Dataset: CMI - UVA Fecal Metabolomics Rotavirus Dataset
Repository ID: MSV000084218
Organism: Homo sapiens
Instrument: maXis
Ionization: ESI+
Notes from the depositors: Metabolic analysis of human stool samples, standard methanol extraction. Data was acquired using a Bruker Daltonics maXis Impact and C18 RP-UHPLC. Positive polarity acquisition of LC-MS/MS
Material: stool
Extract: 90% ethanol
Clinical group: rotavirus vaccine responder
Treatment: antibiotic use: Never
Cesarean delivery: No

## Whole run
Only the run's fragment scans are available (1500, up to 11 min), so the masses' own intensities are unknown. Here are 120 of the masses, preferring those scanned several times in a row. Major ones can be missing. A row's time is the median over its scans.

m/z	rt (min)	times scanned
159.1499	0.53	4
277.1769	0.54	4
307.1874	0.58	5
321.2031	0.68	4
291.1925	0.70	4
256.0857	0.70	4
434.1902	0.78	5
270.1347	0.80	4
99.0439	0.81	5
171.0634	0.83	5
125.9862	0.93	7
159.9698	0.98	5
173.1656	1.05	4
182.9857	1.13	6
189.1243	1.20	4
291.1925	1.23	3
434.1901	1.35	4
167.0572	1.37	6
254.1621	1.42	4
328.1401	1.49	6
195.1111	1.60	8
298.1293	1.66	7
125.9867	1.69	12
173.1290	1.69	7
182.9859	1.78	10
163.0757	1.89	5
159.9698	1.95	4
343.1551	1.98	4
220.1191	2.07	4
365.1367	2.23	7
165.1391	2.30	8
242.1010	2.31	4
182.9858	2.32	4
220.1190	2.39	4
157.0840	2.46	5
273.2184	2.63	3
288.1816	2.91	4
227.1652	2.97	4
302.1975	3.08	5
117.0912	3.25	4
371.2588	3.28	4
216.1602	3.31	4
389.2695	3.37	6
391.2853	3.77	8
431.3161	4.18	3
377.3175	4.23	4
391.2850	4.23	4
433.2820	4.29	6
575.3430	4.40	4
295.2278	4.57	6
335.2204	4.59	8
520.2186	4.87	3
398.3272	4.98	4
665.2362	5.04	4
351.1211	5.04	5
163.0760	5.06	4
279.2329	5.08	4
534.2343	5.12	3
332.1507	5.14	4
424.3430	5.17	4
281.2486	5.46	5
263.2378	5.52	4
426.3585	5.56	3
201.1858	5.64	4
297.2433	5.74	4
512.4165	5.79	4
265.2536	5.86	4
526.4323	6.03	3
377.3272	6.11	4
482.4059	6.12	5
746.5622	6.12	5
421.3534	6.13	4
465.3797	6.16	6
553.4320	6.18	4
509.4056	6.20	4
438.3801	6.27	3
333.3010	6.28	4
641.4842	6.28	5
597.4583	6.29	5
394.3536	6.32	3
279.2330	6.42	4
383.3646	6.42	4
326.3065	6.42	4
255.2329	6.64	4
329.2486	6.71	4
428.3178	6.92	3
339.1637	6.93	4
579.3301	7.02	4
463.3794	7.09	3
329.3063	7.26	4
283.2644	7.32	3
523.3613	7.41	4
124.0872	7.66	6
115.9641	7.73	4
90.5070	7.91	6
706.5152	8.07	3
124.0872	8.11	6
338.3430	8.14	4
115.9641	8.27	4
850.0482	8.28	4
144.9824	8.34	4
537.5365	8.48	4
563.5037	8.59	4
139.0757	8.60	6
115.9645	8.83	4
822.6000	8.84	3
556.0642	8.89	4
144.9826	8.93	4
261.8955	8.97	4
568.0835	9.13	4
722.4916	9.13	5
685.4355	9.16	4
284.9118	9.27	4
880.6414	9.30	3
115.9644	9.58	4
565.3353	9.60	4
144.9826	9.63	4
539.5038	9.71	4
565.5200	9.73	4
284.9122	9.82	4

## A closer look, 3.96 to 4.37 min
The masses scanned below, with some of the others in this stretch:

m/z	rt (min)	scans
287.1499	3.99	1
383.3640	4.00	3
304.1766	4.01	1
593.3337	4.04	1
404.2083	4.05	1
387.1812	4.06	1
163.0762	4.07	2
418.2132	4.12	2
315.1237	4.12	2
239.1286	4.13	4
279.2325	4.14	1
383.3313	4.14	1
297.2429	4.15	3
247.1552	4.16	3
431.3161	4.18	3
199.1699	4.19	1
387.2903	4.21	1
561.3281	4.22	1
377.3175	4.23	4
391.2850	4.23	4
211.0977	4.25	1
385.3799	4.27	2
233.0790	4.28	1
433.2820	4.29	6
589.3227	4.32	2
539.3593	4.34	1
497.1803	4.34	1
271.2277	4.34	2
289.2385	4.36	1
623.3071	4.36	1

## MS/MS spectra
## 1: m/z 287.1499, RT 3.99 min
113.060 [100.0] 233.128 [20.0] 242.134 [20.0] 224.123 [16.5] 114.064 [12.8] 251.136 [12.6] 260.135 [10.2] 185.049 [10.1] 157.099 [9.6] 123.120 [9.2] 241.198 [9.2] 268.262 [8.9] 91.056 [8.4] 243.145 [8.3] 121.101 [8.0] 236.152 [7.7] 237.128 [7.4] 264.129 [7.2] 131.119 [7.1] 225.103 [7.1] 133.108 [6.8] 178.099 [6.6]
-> Best ion formula, uncertain: C14H23O6+. This ion alone may not settle the call. Much of the strong signal is not assigned to this ion.

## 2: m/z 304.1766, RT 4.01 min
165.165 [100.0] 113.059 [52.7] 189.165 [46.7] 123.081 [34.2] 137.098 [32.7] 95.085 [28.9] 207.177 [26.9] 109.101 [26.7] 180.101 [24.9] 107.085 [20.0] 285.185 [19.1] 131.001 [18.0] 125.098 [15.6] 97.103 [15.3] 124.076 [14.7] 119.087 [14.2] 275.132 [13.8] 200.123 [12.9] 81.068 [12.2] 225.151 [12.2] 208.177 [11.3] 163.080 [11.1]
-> Best ion formula, uncertain: C14H26NO6+. This scan alone may not settle the call.

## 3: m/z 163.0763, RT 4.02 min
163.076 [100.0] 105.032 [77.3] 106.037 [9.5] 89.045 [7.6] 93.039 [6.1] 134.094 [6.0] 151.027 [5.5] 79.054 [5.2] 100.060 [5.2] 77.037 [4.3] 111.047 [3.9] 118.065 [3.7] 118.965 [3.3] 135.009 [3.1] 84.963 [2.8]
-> Ion formula C10H11O2+; adduct and structure open. This scan alone may not settle the call.

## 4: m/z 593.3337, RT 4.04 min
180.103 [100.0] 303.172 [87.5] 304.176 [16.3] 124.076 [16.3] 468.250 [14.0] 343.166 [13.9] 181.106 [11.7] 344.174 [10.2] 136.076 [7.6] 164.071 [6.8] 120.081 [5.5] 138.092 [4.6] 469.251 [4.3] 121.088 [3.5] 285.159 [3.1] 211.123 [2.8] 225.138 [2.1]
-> [M+H]+ of C33H44N4O6, probably Urobilinogen, CCC1=C(C)C(Cc2[nH]c(Cc3[nH]c(CC4NC(=O)C(C)=C4CC)c(C)c3CCC(=O)O)c(CCC(=O)O)c2C)NC1=O. (p = 0.70).
Peak formulas, by exact mass:
468.250: C26H34N3O5+ loss of C7H11NO
344.174: C19H24N2O4+•
343.166: C19H23N2O4+
303.172: C17H23N2O3+
180.103: C10H14NO2+
164.071: C9H10NO2+
138.092: C8H12NO+
136.076: C8H10NO+
124.076: C7H10NO+
120.081: C8H10N+
Structure candidates for C33H44N4O6 [M+H]+, most likely first:
Urobilinogen, CCC1=C(C)C(Cc2[nH]c(Cc3[nH]c(CC4NC(=O)C(C)=C4CC)c(C)c3CCC(=O)O)c(CCC(=O)O)c2C)NC1=O 70%
CCC1=C(C)C(Cc2[nH]c(Cc3[nH]c(CC4NC(=O)C(CC)=C4C)c(C)c3CCC(=O)O)c(CCC(=O)O)c2C)NC1=O 6%
none of these 24%

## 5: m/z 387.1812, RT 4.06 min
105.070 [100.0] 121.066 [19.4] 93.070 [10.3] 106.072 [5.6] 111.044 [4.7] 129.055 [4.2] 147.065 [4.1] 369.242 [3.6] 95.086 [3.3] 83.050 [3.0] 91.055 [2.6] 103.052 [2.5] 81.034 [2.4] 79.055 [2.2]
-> C22H27O6+; most likely C22H26O6 as [M+H]+. No structure assigned. (p = 0.90).
Peak formulas, by exact mass:
147.065: C6H11O4+
129.055: C6H9O3+
121.066: C8H9O+
111.044: C6H7O2+
105.070: C8H9+
93.070: C7H9+
Structure candidates for C22H26O6 [M+H]+, most likely first:
Cc1ccc(C2OC3COC(c4ccc(C)cc4)OC3C(C(O)CO)O2)cc1 51%
Cc1ccc(C2OCC(C3OC(c4ccc(C)cc4)OC3C(O)CO)O2)cc1 5%
Cc1ccc(C2OCC(C(O)C(O)C3COC(c4ccc(C)cc4)O3)O2)cc1 4%
none of these 40%

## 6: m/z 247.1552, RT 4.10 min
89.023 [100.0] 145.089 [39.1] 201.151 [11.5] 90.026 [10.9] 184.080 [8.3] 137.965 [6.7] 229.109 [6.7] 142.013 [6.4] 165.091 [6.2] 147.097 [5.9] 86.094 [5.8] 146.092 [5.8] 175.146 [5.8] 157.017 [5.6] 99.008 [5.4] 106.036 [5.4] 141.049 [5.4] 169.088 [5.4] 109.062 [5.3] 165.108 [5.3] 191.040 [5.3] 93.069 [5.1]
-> Best ion formula, uncertain: C12H23O5+. (p = 0.57).
Peak formulas, by exact mass:
165.091: C10H13O2+
99.008: C4H3O3+
89.023: C3H5O3+ loss of C9H18O2
Structure candidates for C12H22O5 [M+H]+, most likely first:
butyl 2-(2-butoxy-2-oxoethoxy)acetate, CCCCOC(=O)COCC(=O)OCCCC 15%
dibutyl (s)-malate, CCCCOC(=O)CC(O)C(=O)OCCCC 9%
none of these 76%

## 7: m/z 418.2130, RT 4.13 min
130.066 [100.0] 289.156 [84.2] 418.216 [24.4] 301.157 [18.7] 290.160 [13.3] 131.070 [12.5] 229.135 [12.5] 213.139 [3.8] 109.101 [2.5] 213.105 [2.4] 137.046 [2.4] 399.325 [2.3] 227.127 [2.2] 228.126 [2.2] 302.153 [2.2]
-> C25H28N3O3+; most likely C25H27N3O3 as [M+H]+. No structure assigned. (p = 0.87).
Peak formulas, by exact mass:
418.216: C25H28N3O3+ (precursor)
301.157: C17H21N2O3+ loss of C8H7N
289.156: C16H21N2O3+ loss of C9H7N
229.135: C14H17N2O+ loss of C11H11NO2
130.066: C9H8N+

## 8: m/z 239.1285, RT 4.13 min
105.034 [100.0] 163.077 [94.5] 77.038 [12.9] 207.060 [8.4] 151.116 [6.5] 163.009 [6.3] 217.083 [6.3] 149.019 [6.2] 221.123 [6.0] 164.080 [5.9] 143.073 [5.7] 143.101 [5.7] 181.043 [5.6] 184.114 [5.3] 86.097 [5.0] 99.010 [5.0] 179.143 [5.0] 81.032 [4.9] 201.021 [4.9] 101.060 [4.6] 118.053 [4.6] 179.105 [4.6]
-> C13H19O4+; most likely C13H18O4 as [M+H]+. No structure assigned. (p = 0.89).
Peak formulas, by exact mass:
163.077: C10H11O2+ loss of C3H8O2
105.034: C7H5O+ loss of C6H14O3
101.060: C5H9O2+ loss of C8H10O2
Structure candidates for C13H18O4 [M+H]+, most likely first:
1-(2-hydroxypropoxy)propan-2-yl benzoate, CC(O)COCC(C)OC(=O)c1ccccc1 15%
none of these 85%

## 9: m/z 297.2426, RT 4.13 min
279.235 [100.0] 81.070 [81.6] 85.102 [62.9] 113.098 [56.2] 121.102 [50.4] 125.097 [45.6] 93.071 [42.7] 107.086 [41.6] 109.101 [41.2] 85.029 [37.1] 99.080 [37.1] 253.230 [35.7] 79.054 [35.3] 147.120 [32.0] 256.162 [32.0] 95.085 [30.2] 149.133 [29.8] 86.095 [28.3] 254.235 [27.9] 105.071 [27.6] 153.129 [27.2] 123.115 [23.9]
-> By mass alone: 149.133 C11H17+, 121.102 C9H13+, 109.101 C8H13+, 107.086 C8H11+, 95.085 C7H11+, 85.102 C6H13+, 85.029 C4H5O2+, 81.070 C6H9+, 79.054 C6H7+.

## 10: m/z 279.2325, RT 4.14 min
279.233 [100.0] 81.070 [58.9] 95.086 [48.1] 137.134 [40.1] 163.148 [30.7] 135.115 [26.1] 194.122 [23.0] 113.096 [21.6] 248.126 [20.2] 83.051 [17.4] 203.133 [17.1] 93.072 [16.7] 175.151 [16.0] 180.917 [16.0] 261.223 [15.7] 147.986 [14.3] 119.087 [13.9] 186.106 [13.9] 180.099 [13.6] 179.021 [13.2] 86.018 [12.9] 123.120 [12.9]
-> Ion formula C18H31O2+; adduct and structure open. Much of the strong signal is not assigned to this ion.

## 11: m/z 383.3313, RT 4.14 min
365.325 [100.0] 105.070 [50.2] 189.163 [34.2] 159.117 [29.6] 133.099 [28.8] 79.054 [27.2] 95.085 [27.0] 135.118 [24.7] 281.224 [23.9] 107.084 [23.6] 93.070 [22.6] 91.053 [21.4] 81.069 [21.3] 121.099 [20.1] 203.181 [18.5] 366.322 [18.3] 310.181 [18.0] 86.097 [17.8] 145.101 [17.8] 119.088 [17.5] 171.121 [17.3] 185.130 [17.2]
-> By mass alone: 105.070 C8H9+, 93.070 C7H9+, 86.097 C5H12N+, 79.054 C6H7+. Possible markers: 86.097 (leucine or isoleucine immonium).

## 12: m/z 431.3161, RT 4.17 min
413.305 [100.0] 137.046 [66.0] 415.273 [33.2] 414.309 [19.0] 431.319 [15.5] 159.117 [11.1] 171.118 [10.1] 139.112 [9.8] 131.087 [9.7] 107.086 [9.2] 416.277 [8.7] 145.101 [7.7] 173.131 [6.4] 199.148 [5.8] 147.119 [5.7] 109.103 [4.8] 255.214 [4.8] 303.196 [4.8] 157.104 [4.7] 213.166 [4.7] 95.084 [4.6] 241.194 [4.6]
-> Ion formula C27H43O4+; adduct and structure open. (p = 0.98).
Peak formulas, by exact mass:
431.319: C27H43O4+ (precursor)
413.305: C27H41O3+ loss of H2O
303.196: C19H27O3+ loss of C8H16O
199.148: C15H19+
171.118: C13H15+
159.117: C12H15+
145.101: C11H13+
139.112: C9H15O+
131.087: C10H11+
107.086: C8H11+

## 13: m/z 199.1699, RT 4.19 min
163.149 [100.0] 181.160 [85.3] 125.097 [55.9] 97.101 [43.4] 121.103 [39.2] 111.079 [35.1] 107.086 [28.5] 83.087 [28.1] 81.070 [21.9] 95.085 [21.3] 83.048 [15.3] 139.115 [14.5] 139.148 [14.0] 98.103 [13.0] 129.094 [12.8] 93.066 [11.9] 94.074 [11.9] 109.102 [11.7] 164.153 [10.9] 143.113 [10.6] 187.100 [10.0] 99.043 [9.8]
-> Best ion formula, uncertain: C12H23O2+. The call may need more than this one scan. (p = 0.73).
Peak formulas, by exact mass:
181.160: C12H21O+ loss of H2O
163.149: C12H19+ loss of 2 H2O
139.148: C10H19+ loss of C2H4O2
125.097: C8H13O+ loss of C4H10O
109.102: C8H13+ loss of C4H10O2
107.086: C8H11+
97.101: C7H13+ loss of C5H10O2
81.070: C6H9+ loss of C6H14O2

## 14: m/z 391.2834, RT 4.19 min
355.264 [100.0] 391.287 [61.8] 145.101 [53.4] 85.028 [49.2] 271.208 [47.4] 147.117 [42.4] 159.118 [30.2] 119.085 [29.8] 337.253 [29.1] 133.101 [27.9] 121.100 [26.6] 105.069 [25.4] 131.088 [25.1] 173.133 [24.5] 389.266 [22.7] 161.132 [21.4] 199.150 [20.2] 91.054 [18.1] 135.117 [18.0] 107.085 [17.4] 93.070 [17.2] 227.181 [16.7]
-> By mass alone: 173.133 C13H17+, 159.118 C12H15+, 145.101 C11H13+, 135.117 C10H15+, 133.101 C10H13+, 107.085 C8H11+, 93.070 C7H9+, 91.054 C7H7+. Possible markers: 91.054 (benzyl or tropylium).

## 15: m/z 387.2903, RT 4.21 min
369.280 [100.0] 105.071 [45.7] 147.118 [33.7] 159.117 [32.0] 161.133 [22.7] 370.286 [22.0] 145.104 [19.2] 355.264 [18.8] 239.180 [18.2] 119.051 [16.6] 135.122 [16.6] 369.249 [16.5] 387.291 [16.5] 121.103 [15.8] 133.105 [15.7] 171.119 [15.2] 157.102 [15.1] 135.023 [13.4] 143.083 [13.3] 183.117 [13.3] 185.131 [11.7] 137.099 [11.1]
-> Ion formula C25H39O3+; adduct and structure open. (p = 1.00).
Peak formulas, by exact mass:
387.291: C25H39O3+ (precursor)
369.280: C25H37O2+ loss of H2O
355.264: C24H35O2+ loss of CH4O
239.180: C18H23+ loss of C7H16O3
183.117: C14H15+
161.133: C12H17+
159.117: C12H15+
157.102: C12H13+
147.118: C11H15+
105.071: C8H9+

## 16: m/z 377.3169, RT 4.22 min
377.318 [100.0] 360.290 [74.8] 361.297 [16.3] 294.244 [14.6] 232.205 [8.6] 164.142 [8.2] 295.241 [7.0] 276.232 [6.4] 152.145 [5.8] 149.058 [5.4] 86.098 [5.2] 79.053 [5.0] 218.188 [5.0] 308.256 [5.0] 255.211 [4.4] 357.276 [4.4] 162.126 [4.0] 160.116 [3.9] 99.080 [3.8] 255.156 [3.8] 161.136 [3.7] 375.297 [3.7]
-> Best ion formula, uncertain: C23H41N2O2+. (p = 0.85).
Peak formulas, by exact mass:
377.318: C23H41N2O2+ (precursor)
361.297: C23H39NO2+•
360.290: C23H38NO2+ loss of NH3
294.244: C18H32NO2+ loss of C5H9N
276.232: C18H30NO+ loss of C5H11NO

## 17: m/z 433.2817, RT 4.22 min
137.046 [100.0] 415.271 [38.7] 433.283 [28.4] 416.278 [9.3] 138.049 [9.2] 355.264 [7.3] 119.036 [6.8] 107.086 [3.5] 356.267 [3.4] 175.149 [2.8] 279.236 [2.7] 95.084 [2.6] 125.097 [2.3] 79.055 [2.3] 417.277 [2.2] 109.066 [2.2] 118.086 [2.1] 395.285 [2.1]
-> Mass differences fit H2O to 415.271. Tentative formulas, best first: C23H37N4O4+, score 0.63. Top candidate: [M+H]+ of C23H36N4O4. Assuming C23H37N4O4+: peaks explained: 415.271 C23H35N4O3+, 137.046 C5H5N4O+, 119.036 C5H3N4+.

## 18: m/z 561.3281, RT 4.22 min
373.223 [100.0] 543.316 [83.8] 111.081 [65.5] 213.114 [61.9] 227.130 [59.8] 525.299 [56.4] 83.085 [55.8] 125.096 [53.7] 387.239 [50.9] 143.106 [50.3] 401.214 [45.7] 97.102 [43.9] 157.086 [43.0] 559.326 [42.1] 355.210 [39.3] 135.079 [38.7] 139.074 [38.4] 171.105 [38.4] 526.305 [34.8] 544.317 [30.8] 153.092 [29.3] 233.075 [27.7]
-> Ion formula C28H49O11+; adduct and structure open. This scan alone may not settle the call.

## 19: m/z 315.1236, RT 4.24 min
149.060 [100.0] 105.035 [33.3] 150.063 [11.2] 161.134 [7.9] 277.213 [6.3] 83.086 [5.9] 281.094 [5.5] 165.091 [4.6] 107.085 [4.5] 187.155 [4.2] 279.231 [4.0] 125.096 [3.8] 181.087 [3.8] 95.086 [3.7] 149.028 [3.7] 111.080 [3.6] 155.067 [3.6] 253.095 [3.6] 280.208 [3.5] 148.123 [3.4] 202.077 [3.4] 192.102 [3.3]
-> [M+H]+ of C18H18O5; a weak lead is Diethylene glycol dibenzoate, O=C(OCCOCCOC(=O)c1ccccc1)c1ccccc1 or something close to it. (p = 0.58).
Peak formulas, by exact mass:
165.091: C10H13O2+ loss of C8H6O3
149.060: C9H9O2+ loss of C9H10O3
107.085: C8H11+
105.035: C7H5O+
83.086: C6H11+
Structure candidates for C18H18O5 [M+H]+, most likely first:
Diethylene glycol dibenzoate, O=C(OCCOCCOC(=O)c1ccccc1)c1ccccc1 45%
none of these 55%

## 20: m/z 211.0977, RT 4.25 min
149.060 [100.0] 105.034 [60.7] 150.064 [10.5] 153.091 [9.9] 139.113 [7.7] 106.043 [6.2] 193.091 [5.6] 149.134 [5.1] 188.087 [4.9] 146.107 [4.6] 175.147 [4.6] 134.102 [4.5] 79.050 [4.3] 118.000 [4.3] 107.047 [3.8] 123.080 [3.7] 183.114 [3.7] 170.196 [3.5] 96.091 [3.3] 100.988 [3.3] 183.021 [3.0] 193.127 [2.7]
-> [M+H]+ of C11H14O4, probably 2-(2-Hydroxyethoxy)ethyl benzoate, O=C(OCCOCCO)c1ccccc1. (p = 0.77). Likely class: Benzene and substituted derivatives. This scan alone may not settle the call.
Peak formulas, by exact mass:
153.091: C9H13O2+ loss of C2H2O2
149.060: C9H9O2+ (piece *CCOC(=O)c1ccccc1)
139.113: C9H15O+ loss of C2O3
105.034: C7H5O+ benzoyl
Structure candidates for C11H14O4 [M+H]+, most likely first:
2-(2-Hydroxyethoxy)ethyl benzoate, O=C(OCCOCCO)c1ccccc1 77%
none of these 23%

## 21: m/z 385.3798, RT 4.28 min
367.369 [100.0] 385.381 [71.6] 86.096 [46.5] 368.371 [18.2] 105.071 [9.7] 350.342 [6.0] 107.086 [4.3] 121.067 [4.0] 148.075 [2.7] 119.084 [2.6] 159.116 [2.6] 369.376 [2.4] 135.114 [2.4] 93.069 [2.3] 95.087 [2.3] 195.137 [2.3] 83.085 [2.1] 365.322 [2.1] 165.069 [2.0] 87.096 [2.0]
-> Mass differences fit H2O to 367.369. By mass alone: 105.071 C8H9+.

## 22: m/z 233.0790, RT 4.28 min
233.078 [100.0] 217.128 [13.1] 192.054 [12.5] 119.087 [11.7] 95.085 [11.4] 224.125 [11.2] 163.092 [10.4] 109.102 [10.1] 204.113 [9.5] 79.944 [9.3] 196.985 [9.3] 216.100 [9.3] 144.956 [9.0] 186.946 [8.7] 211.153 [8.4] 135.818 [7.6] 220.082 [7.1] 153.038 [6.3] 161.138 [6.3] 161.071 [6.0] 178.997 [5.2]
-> Best ion formula, uncertain: C11H14NaO4+. This scan alone may not settle the call.

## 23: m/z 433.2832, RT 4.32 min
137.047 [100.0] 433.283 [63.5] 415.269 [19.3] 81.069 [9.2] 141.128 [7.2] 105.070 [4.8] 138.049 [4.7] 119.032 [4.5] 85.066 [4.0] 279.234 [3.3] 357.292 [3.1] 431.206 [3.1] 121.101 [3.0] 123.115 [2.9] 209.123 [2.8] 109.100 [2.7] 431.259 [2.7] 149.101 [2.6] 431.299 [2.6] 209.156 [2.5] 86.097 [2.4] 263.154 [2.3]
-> Best ion formula, uncertain: C23H37N4O4+. (p = 0.66).
Peak formulas, by exact mass:
433.283: C23H37N4O4+ (precursor)
141.128: C9H17O+
137.047: C5H5N4O+
105.070: C8H9+
81.069: C6H9+

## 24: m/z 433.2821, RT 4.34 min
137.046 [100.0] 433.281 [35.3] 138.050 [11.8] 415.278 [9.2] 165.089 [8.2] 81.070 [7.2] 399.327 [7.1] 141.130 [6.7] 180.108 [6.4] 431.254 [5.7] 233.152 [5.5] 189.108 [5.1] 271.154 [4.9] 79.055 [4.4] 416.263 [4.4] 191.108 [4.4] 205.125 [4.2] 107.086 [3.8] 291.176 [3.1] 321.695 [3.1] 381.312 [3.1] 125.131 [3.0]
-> Best ion formula, uncertain: C23H37N4O4+. (p = 0.55).
Peak formulas, by exact mass:
433.281: C23H37N4O4+ (precursor)
137.046: C5H5N4O+
81.070: C6H9+
79.055: C6H7+

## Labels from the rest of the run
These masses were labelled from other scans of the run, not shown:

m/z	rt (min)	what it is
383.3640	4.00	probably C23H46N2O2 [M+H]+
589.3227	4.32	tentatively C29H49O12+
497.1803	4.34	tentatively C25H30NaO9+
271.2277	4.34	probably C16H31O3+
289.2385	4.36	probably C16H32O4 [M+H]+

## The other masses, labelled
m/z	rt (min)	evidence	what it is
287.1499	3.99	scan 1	tentatively C14H23O6+ (the spectrum may be mixed)
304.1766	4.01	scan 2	tentatively C14H26NO6+
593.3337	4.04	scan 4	likely Urobilinogen, C33H44N4O6 [M+H]+
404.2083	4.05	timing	probably [M+NH4]+ of the molecule that gives 387.1812 (C22H26O6)
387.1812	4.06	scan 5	probably C22H26O6 [M+H]+
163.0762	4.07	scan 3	probably C10H11O2+
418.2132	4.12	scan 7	probably C25H27N3O3 [M+H]+
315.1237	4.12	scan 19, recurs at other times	tentatively Diethylene glycol dibenzoate or an isomer, C18H18O5 [M+H]+, usually a lab contaminant (perhaps background, or a peak's tail)
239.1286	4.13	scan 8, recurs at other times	probably C13H18O4 [M+H]+ (perhaps background, or a peak's tail)
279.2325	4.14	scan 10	probably C18H31O2+ (the spectrum may be mixed)
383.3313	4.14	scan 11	unknown
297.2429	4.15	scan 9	unknown
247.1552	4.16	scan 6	tentatively C12H23O5+
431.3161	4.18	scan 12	C27H43O4+
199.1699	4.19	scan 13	tentatively C12H23O2+
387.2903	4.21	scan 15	C25H39O3+
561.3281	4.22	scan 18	probably C28H49O11+
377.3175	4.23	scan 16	tentatively C23H41N2O2+
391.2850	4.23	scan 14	unknown
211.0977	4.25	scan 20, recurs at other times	likely 2-(2-Hydroxyethoxy)ethyl benzoate, C11H14O4 [M+H]+, usually a lab contaminant (perhaps background, or a peak's tail)
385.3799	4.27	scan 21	unknown
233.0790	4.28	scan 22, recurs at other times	tentatively C11H14NaO4+ (perhaps background, or a peak's tail)
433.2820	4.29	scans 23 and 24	tentatively C23H37N4O4+
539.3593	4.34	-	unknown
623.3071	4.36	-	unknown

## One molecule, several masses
- At 4.06 min, 2 masses probably come from one molecule, C22H26O6: 387.1812 [M+H]+ and 404.2083 [M+NH4]+.